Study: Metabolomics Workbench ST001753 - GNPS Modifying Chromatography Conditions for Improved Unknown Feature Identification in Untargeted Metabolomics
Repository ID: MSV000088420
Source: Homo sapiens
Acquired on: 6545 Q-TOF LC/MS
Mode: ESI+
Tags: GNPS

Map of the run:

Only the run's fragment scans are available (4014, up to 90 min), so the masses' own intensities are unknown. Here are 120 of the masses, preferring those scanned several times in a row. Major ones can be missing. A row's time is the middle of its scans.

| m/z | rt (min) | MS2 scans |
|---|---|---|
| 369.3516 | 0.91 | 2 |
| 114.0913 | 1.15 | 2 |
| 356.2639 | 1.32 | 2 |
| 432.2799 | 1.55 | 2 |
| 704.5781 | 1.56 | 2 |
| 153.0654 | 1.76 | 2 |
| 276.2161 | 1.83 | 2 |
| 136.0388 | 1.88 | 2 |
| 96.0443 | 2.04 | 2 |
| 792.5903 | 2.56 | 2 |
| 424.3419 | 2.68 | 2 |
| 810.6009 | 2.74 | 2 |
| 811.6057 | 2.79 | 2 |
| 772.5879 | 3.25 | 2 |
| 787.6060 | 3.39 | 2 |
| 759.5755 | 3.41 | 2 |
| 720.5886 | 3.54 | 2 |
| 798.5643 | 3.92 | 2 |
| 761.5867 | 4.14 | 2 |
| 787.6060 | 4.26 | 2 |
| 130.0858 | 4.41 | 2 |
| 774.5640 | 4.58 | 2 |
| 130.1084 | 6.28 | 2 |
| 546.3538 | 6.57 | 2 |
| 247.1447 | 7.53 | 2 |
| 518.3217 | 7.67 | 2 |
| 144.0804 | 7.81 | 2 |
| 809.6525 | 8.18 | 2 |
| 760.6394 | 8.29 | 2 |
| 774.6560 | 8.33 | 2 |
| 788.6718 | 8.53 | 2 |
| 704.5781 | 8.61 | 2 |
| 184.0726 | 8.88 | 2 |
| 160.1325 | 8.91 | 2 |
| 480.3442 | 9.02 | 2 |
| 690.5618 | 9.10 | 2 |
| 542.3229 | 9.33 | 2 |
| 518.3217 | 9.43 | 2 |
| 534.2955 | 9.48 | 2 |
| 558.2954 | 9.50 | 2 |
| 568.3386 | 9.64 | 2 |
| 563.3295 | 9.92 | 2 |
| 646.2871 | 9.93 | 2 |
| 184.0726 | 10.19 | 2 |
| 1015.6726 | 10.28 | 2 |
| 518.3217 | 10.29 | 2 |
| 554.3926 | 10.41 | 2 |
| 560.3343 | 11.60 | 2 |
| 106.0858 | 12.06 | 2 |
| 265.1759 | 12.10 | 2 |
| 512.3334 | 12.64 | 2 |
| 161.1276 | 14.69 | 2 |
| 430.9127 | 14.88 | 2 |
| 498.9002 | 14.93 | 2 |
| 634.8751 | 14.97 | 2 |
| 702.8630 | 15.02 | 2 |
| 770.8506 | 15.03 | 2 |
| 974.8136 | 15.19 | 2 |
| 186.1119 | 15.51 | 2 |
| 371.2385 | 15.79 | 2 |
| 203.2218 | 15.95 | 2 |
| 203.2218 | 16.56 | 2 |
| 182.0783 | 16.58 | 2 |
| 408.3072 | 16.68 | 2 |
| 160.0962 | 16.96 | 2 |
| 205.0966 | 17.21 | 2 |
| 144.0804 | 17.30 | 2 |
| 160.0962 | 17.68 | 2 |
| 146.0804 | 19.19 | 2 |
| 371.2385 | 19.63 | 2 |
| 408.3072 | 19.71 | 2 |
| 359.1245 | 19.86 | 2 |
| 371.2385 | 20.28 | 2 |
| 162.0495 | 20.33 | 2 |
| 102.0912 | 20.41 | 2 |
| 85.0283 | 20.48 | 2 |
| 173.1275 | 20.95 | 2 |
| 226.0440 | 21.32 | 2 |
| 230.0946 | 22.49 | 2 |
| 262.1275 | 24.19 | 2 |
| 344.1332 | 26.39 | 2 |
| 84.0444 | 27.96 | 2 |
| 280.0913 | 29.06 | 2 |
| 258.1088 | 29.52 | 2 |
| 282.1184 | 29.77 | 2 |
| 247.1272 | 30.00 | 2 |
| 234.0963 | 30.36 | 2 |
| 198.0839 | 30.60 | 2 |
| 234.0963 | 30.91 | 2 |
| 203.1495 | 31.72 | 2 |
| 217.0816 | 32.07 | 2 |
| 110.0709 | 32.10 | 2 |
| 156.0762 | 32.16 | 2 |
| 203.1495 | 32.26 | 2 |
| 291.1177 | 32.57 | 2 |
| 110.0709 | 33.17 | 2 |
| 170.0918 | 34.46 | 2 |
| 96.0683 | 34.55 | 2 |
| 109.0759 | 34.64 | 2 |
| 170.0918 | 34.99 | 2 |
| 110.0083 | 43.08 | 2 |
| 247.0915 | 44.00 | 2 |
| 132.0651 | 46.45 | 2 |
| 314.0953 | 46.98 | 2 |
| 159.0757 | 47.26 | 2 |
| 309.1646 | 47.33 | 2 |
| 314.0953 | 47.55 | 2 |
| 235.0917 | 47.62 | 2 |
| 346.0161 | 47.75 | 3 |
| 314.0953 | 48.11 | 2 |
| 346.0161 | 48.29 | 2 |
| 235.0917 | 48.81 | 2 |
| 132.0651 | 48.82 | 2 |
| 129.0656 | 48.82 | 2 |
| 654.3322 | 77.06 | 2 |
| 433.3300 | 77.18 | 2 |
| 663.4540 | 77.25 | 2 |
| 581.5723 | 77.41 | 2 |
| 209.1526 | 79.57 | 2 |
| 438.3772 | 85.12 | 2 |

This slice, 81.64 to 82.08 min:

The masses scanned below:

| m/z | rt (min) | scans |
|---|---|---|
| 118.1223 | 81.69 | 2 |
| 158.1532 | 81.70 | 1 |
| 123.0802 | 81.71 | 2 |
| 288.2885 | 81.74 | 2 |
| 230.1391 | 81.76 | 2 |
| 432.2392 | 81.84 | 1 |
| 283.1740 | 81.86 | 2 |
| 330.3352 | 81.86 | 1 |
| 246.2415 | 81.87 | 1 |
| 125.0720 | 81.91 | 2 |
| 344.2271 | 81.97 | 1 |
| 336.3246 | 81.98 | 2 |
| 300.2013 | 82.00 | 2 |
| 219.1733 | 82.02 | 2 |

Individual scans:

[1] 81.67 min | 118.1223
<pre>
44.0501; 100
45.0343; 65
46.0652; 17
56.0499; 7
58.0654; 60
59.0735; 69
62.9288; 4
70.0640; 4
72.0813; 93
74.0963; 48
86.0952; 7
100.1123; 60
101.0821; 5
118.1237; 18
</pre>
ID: [M+H]+, C6H15NO, CCN(CC)CCO, N,N-Diethylethanolamine [level 2]. (Organonitrogen compounds)

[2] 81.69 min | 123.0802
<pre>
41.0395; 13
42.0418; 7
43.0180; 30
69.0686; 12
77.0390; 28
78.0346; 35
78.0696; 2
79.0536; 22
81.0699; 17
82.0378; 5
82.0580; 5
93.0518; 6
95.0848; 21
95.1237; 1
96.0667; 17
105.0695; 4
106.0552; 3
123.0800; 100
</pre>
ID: Neutral losses: H2O to 105.0695, CO to 95.0848, C2H2O to 81.0699, C2H6O to 77.0390. Ion C8H11O+, likely [M+H]+ of C8H10O; structure open. Estimated probability 0.82.
Possible structures for C8H10O [M+H]+ (probability):
- 2-Ethylphenol, CCc1ccccc1O 9%
- 2-cyclohex-2-en-1-ylideneacetaldehyde, O=CC=C1C=CCCC1 3%
- none of these 88%

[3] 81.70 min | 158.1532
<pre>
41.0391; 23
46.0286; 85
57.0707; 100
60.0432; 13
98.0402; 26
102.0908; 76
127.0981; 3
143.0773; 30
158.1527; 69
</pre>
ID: Ion C9H20NO+, likely [M+H]+ of C9H19NO; structure open. Estimated probability 0.97. Class: Carboxylic acids and derivatives.

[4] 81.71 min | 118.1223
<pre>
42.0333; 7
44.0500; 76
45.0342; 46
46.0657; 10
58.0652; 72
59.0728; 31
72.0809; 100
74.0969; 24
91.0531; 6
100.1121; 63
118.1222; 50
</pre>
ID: Putatively N,N-Diethylethanolamine (C6H15NO, [M+H]+): CCN(CC)CCO

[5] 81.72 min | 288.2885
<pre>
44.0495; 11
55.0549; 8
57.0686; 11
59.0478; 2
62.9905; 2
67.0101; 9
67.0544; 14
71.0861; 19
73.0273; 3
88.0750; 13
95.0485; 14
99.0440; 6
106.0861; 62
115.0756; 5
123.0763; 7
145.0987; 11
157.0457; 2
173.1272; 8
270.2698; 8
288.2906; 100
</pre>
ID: Best ion formula, uncertain: C17H38NO2+. Estimated probability 0.88.

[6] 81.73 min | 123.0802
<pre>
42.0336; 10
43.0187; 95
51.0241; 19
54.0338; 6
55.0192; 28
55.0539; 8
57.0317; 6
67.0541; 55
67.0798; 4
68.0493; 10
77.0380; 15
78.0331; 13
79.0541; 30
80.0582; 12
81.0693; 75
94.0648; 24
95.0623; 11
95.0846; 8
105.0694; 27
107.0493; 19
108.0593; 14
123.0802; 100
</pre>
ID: Ion formula C8H11O+; adduct and structure open. Estimated probability 1.00.

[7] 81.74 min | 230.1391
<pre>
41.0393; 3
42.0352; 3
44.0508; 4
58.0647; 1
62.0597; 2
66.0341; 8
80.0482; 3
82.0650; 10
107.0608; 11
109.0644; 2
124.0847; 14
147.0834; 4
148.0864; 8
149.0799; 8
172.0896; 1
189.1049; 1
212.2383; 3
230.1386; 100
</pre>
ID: Best ion formula, uncertain: C12H16N5+. The call may need more than this one scan.

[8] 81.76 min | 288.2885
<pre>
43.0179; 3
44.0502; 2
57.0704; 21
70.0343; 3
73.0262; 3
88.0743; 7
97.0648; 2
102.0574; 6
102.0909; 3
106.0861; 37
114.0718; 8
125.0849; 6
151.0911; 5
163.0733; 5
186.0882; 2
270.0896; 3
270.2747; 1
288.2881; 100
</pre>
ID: Ion formula C17H38NO2+; adduct and structure open. Estimated probability 0.92.
Possible structures for C17H34O2 [M+NH4]+ (probability):
- Methyl hexadecanoate, CCCCCCCCCCCCCCCC(=O)OC 26%
- FA 17:0, CCCCCCCCCCCCCCCCC(=O)O 6%
- none of these 68%

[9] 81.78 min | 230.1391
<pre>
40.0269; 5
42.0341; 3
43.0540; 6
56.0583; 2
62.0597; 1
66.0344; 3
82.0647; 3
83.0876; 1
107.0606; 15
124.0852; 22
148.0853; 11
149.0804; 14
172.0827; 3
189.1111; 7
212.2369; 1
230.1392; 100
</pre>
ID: Best ion formula, uncertain: C12H16N5+. The call may need more than this one scan.

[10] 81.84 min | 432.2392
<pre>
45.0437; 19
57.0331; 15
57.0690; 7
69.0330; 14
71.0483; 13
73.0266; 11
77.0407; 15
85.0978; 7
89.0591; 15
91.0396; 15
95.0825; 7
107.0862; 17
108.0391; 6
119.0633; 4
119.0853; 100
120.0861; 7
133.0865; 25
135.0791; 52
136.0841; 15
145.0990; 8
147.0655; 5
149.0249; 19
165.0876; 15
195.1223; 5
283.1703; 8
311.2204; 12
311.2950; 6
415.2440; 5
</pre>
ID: Low-mass fragments fit 133.0865 C6H13O3+, 119.0853 C9H11+, 107.0862 C8H11+, 91.0396 C3H7O3+, 57.0331 C3H5O+.

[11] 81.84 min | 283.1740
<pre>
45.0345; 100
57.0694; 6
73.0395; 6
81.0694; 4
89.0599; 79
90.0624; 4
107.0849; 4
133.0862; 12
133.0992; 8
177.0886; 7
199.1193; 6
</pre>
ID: Best ion formula, uncertain: C12H27O7+. The call may need more than this one scan.

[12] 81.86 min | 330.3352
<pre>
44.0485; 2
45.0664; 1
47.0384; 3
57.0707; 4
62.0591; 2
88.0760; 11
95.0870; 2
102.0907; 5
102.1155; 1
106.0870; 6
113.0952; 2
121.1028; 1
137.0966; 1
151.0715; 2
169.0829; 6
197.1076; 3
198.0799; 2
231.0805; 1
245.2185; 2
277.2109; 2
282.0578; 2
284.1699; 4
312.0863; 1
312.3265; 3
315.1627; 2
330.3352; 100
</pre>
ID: Ion C20H44NO2+, likely [M+H]+ of C20H43NO2; structure open. Estimated probability 0.81.
Possible structures (probability):
- 2-[hexadecyl(2-hydroxyethyl)amino]ethanol, CCCCCCCCCCCCCCCCN(CCO)CCO as [M+H]+ 39%
- eicosanoate, CCCCCCCCCCCCCCCCCCCC(=O)O as [M+NH4]+ 13%
- Methyl nonadecanoate, CCCCCCCCCCCCCCCCCCC(=O)OC as [M+NH4]+ 3%
- none of these 45%

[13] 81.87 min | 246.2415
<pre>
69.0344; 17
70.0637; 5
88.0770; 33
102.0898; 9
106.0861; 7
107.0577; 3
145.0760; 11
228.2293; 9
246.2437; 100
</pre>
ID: Best ion formula, uncertain: C14H32NO2+. The call may need more than this one scan.

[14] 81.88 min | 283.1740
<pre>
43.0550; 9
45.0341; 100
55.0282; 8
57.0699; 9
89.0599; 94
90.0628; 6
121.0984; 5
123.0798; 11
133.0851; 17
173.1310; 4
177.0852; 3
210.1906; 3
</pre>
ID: Best structure, with high confidence: Hexaethylene glycol, OCCOCCOCCOCCOCCOCCO (C12H26O7, [M+H]+). Estimated probability 0.94. Class: Organooxygen compounds.
Possible structures for C12H26O7 [M+H]+ (probability):
- Hexaethylene glycol, OCCOCCOCCOCCOCCOCCO 94%
- none of these 6%

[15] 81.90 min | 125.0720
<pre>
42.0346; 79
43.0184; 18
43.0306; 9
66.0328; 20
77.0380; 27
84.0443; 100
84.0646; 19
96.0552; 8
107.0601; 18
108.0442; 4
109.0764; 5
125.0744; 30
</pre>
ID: Ion formula C6H9N2O+; adduct and structure open. Estimated probability 0.92.

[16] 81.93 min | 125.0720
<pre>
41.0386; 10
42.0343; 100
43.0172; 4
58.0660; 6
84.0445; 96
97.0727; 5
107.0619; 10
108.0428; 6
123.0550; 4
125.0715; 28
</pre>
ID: Ion formula C6H9N2O+; adduct and structure open. Estimated probability 0.91.

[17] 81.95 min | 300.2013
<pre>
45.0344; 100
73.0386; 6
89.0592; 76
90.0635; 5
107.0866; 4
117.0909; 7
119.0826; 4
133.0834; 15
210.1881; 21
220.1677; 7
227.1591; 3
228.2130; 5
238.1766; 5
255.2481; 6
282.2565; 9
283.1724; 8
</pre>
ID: Likely Hexaethylene glycol, OCCOCCOCCOCCOCCOCCO (C12H26O7, [M+NH4]+). Estimated probability 0.87.
Possible structures for C12H26O7 [M+NH4]+ (probability):
- Hexaethylene glycol, OCCOCCOCCOCCOCCOCCO 87%
- none of these 13%

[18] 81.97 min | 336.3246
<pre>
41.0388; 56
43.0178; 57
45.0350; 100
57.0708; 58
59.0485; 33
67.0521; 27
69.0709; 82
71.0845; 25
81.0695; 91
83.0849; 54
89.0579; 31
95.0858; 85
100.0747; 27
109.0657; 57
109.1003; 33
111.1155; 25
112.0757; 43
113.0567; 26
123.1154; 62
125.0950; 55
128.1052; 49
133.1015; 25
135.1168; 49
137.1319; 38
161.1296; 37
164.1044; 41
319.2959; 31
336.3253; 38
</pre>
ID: Best ion formula, uncertain: C22H42NO+.

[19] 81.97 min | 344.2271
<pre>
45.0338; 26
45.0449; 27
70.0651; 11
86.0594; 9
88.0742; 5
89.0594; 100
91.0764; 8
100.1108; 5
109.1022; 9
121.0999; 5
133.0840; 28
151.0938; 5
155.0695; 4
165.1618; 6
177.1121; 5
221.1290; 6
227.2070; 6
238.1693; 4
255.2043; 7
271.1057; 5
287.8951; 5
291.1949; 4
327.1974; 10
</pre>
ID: [M+NH4]+ of C14H30O8; best candidate, uncertain: heptaethylene glycol, OCCOCCOCCOCCOCCOCCOCCO. The call may need more than this one scan. Estimated probability 0.50.
Possible structures for C14H30O8 [M+NH4]+ (probability):
- heptaethylene glycol, OCCOCCOCCOCCOCCOCCOCCO 50%
- none of these 50%

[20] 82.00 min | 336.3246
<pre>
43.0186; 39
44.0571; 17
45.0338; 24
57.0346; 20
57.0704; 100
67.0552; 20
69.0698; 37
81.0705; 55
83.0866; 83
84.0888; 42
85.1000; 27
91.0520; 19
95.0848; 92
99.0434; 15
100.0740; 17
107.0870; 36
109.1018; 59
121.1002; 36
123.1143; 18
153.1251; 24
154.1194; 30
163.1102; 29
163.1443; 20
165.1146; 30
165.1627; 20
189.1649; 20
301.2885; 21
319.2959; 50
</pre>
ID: Neutral losses: H2O + NH3 to 301.2885. A weak lead: FA 22:2 amide, C22H41NO, [M+H]+.

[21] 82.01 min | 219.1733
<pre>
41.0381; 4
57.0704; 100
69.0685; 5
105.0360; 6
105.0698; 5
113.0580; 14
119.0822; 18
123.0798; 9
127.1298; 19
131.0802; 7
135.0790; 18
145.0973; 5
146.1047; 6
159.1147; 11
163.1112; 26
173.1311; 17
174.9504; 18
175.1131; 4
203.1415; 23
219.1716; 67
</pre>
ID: Neutral losses: C2H6O to 173.1311, C4H8 to 163.1112. Low-mass fragments fit 57.0704 C4H9+. Formula candidates: C15H23O+, score 0.36.

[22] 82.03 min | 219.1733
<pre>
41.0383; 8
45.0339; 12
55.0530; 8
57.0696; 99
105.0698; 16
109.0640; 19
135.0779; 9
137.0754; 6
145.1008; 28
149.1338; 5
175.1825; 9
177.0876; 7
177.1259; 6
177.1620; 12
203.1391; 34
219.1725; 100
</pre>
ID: Ion formula C15H23O+; adduct and structure open. Estimated probability 0.98.

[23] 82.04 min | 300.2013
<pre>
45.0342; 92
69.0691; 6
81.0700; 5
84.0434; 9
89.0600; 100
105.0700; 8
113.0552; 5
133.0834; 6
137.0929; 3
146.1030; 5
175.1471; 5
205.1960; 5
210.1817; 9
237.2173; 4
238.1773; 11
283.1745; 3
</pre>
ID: Likely Hexaethylene glycol, OCCOCCOCCOCCOCCOCCO (C12H26O7, [M+NH4]+). Estimated probability 0.87.
Possible structures for C12H26O7 [M+NH4]+ (probability):
- Hexaethylene glycol, OCCOCCOCCOCCOCCOCCO 87%
- none of these 13%

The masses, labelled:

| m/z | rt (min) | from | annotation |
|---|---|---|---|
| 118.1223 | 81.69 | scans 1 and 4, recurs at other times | putatively N,N-Diethylethanolamine, C6H15NO [M+H]+, usually a lab contaminant (perhaps background, or a peak's tail) |
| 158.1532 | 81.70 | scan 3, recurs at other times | probably C9H19NO [M+H]+ (perhaps background, or a peak's tail) |
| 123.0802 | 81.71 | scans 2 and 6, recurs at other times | probably C8H10O [M+H]+ (perhaps background, or a peak's tail) |
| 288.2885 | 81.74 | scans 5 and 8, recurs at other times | tentatively C17H38NO2+ (perhaps background, or a peak's tail) |
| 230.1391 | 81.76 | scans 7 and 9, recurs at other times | tentatively C12H16N5+ (perhaps background, or a peak's tail) |
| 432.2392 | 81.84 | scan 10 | not assigned |
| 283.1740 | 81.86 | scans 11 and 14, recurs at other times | Hexaethylene glycol, C12H26O7 [M+H]+, usually a lab contaminant (perhaps background, or a peak's tail) |
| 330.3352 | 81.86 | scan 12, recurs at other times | probably C20H43NO2 [M+H]+ (perhaps background, or a peak's tail) |
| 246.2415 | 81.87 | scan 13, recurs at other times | tentatively C14H32NO2+ (perhaps background, or a peak's tail) |
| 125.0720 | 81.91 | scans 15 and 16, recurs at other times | C6H9N2O+ (perhaps background, or a peak's tail) |
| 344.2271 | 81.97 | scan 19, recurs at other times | tentatively heptaethylene glycol, C14H30O8 [M+NH4]+, usually a lab contaminant (perhaps background, or a peak's tail) |
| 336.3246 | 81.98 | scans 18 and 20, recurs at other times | tentatively FA 22:2 amide, C22H41NO [M+H]+, usually a lab contaminant (perhaps background, or a peak's tail) |
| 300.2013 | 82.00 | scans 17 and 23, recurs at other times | likely Hexaethylene glycol, C12H26O7 [M+NH4]+, usually a lab contaminant (perhaps background, or a peak's tail) |
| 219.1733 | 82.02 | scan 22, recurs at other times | C15H23O+ (perhaps background, or a peak's tail) |